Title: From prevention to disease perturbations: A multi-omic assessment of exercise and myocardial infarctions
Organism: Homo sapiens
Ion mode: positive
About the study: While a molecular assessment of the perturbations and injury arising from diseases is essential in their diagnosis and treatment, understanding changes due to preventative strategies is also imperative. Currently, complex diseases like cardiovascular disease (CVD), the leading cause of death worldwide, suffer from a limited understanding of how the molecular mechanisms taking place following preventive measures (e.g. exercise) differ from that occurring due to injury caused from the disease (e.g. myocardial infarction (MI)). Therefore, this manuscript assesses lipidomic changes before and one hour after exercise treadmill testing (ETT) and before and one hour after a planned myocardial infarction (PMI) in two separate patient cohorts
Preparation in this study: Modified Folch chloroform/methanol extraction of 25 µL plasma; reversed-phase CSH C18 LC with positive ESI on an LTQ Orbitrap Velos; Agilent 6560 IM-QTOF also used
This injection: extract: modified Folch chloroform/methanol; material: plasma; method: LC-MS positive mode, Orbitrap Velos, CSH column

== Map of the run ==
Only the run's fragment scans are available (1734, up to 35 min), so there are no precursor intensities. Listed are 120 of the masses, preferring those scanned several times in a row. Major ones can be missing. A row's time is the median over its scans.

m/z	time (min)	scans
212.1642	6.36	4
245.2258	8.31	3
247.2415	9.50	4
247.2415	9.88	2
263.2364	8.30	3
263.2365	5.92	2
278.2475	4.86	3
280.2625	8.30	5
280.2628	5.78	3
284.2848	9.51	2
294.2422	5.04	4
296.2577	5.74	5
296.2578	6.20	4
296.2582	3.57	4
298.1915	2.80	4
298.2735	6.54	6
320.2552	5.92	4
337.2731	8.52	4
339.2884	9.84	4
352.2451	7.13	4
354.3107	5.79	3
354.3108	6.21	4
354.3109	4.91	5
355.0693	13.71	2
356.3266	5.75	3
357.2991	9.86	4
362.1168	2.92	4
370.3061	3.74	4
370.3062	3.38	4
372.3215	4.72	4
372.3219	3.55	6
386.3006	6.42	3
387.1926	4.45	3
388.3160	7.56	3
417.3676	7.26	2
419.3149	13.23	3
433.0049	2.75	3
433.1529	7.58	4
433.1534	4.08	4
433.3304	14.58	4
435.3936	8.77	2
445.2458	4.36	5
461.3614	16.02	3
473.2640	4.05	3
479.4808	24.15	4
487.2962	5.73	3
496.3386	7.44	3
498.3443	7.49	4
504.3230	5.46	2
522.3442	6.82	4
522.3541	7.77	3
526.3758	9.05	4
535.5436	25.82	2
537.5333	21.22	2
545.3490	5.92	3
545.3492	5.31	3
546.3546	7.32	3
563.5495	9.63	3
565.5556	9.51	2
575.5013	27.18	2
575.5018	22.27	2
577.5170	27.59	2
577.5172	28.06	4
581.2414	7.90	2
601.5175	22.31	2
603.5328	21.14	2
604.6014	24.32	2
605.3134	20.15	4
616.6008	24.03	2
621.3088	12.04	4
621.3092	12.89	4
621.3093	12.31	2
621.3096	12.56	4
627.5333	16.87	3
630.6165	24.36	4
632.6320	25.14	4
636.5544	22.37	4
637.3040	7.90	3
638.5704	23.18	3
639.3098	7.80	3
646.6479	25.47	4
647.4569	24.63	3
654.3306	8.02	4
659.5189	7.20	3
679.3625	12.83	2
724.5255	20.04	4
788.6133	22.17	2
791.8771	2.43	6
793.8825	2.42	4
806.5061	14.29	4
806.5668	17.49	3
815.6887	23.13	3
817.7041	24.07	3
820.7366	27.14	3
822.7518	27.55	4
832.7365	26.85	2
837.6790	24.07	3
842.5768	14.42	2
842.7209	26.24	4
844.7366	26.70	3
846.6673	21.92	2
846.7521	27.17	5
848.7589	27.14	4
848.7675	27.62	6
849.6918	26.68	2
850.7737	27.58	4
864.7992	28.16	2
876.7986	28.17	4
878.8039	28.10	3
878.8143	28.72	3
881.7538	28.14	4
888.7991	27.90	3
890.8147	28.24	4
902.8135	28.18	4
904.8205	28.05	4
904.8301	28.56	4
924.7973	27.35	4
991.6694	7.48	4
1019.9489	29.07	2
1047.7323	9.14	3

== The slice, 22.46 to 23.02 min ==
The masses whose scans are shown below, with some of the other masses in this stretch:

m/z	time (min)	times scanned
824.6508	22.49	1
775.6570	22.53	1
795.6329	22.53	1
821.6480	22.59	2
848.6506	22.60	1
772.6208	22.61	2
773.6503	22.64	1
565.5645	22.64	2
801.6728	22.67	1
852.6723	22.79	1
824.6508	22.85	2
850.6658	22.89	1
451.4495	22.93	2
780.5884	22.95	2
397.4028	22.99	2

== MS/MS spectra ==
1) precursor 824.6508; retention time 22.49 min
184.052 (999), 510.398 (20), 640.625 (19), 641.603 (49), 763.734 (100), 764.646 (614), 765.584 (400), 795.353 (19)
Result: Likely formula C48H90NO7P ([M+H]+, ion C48H91NO7P+). Confidence 0.86. Likely class: Glycerophospholipids. A better scan would help confirm this.
Assigned peaks: 641.603 = C47H77+; 764.646 = C47H89O5P+•

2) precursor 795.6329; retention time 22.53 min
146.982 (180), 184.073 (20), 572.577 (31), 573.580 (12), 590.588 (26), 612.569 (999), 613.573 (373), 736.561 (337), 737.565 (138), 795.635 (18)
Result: Likely formula C44H89N2O6P ([M+Na]+, ion C44H89N2NaO6P+). Confidence 0.78.
Assigned peaks: 146.982 = C2H5NaO4P+; 736.561 = C41H80NNaO6P+; 795.635 = C44H89N2NaO6P+ precursor

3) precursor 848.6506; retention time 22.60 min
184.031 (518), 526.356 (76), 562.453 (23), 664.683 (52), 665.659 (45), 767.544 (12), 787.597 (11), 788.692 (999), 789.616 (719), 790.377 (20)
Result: Tentative composition C50H91NO7P+. A better scan would help confirm this. Confidence 0.79.
Assigned peaks: 665.659 = C47H85O+; 789.616 = C48H86O6P+

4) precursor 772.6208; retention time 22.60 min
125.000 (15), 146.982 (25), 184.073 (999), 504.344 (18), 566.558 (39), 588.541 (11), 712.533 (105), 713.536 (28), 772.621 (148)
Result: A weak lead: PC O-36:2, C44H86NO7P, [M+H]+. Confidence 0.62.
Assigned peaks: 184.073 = C5H15NO4P+; 772.621 = C44H87NO7P+ precursor

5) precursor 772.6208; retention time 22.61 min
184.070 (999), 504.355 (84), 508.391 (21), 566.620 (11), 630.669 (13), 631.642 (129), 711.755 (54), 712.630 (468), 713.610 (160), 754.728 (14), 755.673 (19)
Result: Tentative composition C44H87NO7P+.

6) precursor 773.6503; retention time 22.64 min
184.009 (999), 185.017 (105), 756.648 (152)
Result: The ion is C44H90N2O6P+. A better scan would help confirm this.

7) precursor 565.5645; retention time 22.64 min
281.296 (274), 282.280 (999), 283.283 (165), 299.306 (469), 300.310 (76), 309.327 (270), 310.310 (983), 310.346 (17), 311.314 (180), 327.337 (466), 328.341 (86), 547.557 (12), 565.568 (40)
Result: Likely N-[2-(hexadecanoylamino)ethyl]octadecanamide, CCCCCCCCCCCCCCCCCC(=O)NCCNC(=O)CCCCCCCCCCCCCCC or a close isomer (C36H72N2O2, [M+H]+). Confidence 0.73.
Assigned peaks: 281.296 = C18H37N2+; 282.280 = C18H36NO+; 299.306 = C18H39N2O+; 309.327 = C20H41N2+; 310.310 = C20H40NO+; 327.337 = C20H43N2O+; 565.568 = C36H73N2O2+ precursor

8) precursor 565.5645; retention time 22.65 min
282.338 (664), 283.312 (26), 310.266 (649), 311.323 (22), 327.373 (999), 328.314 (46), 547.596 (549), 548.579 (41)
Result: The ion is C36H73N2O2+. A better scan would help confirm this.

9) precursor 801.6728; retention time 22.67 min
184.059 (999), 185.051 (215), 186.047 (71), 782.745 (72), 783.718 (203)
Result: Tentative composition C46H92N2O6P+. What was isolated is the M+2 isotope of that ion.

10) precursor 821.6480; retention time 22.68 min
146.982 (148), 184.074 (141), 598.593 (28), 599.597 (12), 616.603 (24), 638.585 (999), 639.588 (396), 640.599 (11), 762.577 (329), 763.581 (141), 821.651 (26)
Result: Likely formula C46H91N2O6P ([M+Na]+, ion C46H91N2NaO6P+). Confidence 0.99.
Assigned peaks: 146.982 = C2H5NaO4P+; 762.577 = C43H82NNaO6P+; 821.651 = C46H91N2NaO6P+ precursor

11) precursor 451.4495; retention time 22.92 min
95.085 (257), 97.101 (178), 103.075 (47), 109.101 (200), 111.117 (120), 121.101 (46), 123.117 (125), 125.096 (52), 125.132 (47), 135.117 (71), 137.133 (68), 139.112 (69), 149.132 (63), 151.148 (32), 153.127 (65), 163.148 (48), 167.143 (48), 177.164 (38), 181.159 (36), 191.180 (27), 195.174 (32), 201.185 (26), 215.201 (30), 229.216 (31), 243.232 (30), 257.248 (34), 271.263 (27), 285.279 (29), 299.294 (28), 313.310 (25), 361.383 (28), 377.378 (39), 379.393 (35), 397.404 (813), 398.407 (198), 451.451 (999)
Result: Tentative composition C30H59O2+. Another ion of the same compound would help confirm this. Confidence 0.64.
Assigned peaks: 95.085 = C7H11+; 97.101 = C7H13+; 103.075 = C5H11O2+; 109.101 = C8H13+; 111.117 = C8H15+; 121.101 = C9H13+; 123.117 = C9H15+; 125.096 = C8H13O+; 125.132 = C9H17+; 135.117 = C10H15+; 137.133 = C10H17+; 139.112 = C9H15O+; 149.132 = C11H17+; 153.127 = C10H17O+; 163.148 = C12H19+; 167.143 = C11H19O+; 177.164 = C13H21+; 181.159 = C12H21O+; 257.248 = C16H33O2+; 377.378 = C26H49O+; 379.393 = C26H51O+; 397.404 = C26H53O2+; 451.451 = C30H59O2+ precursor

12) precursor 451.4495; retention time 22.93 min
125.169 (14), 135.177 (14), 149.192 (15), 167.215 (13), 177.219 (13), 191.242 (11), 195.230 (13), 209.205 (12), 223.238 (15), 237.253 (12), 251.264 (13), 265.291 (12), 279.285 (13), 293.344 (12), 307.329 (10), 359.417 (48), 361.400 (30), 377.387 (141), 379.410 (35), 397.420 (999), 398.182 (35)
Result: Tentative composition C30H59O2+. Another ion of the same compound would help confirm this.

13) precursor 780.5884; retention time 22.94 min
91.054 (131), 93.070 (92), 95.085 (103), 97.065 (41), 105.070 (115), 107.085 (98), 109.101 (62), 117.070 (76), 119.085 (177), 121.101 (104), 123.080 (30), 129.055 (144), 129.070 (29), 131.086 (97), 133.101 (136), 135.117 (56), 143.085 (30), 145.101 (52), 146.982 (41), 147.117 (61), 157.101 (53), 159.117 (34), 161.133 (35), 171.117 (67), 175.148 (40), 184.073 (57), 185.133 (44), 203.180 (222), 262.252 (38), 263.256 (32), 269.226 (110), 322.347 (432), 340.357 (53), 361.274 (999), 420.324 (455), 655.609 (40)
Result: The ion is C45H83NO7P+. Confidence 1.00.
Assigned peaks: 91.054 = C7H7+; 93.070 = C7H9+; 95.085 = C7H11+; 97.065 = C6H9O+; 105.070 = C8H9+; 107.085 = C8H11+; 109.101 = C8H13+; 117.070 = C9H9+; 119.085 = C9H11+; 121.101 = C9H13+; 129.055 = C6H9O3+; 131.086 = C10H11+; 133.101 = C10H13+; 135.117 = C10H15+; 145.101 = C11H13+; 147.117 = C11H15+; 157.101 = C12H13+; 171.117 = C13H15+; 175.148 = C13H19+; 184.073 = C5H15NO4P+; 185.133 = C14H17+; 203.180 = C15H23+; 269.226 = C20H29+; 322.347 = C22H44N+; 340.357 = C22H46NO+; 361.274 = C23H37O3+; 420.324 = C22H47NO4P+

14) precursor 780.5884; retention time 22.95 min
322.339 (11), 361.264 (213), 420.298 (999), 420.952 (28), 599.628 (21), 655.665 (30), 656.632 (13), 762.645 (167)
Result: Tentative composition C45H83NO7P+. Confidence 0.72.

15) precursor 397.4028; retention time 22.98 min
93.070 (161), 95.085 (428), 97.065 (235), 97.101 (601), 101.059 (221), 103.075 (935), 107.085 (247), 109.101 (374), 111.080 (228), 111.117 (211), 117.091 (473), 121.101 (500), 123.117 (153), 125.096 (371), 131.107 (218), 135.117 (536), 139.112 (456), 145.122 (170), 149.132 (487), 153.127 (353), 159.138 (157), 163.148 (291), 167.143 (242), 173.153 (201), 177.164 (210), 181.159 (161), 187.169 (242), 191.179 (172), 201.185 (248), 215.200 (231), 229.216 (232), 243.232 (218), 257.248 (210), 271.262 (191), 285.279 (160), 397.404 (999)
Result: Tentative composition C26H53O2+. Confidence 0.85.
Assigned peaks: 93.070 = C7H9+; 95.085 = C7H11+; 97.065 = C6H9O+; 97.101 = C7H13+; 101.059 = C5H9O2+; 103.075 = C5H11O2+; 107.085 = C8H11+; 109.101 = C8H13+; 111.080 = C7H11O+; 111.117 = C8H15+; 117.091 = C6H13O2+; 121.101 = C9H13+; 123.117 = C9H15+; 125.096 = C8H13O+; 131.107 = C7H15O2+; 135.117 = C10H15+; 139.112 = C9H15O+; 145.122 = C8H17O2+; 149.132 = C11H17+; 153.127 = C10H17O+; 159.138 = C9H19O2+; 163.148 = C12H19+; 167.143 = C11H19O+; 173.153 = C10H21O2+; 177.164 = C13H21+; 181.159 = C12H21O+; 187.169 = C11H23O2+; 191.179 = C14H23+; 201.185 = C12H25O2+; 215.200 = C13H27O2+; 229.216 = C14H29O2+; 243.232 = C15H31O2+; 257.248 = C16H33O2+; 271.262 = C17H35O2+; 285.279 = C18H37O2+; 397.404 = C26H53O2+ precursor

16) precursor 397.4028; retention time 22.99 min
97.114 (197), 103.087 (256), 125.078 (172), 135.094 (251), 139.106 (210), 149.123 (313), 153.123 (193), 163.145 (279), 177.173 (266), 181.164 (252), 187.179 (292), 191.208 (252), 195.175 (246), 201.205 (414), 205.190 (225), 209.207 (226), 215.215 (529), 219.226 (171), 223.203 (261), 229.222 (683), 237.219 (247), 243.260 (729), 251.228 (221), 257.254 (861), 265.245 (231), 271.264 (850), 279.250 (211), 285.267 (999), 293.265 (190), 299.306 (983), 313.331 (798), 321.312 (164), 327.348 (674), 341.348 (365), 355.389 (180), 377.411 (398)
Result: Tentative composition C26H53O2+. Some main peaks are unassigned, so the spectrum may be mixed.

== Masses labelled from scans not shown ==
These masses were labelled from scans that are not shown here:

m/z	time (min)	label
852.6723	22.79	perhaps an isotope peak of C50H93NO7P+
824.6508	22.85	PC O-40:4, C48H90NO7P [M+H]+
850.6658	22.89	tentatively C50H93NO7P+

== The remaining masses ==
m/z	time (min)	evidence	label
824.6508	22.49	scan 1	probably C48H90NO7P [M+H]+
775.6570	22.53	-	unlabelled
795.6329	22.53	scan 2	probably C44H89N2O6P [M+Na]+
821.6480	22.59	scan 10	probably C46H91N2O6P [M+Na]+
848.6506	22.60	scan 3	tentatively C50H91NO7P+
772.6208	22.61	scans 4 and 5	tentatively PC O-36:2, C44H86NO7P [M+H]+
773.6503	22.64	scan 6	probably C44H90N2O6P+
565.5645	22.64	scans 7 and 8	likely N-[2-(hexadecanoylamino)ethyl]octadecanamide or an isomer, C36H72N2O2 [M+H]+, usually a lab contaminant
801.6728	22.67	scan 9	perhaps an isotope peak of C46H92N2O6P+
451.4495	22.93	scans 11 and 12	tentatively C30H59O2+
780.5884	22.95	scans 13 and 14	C45H83NO7P+
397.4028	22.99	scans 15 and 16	tentatively C26H53O2+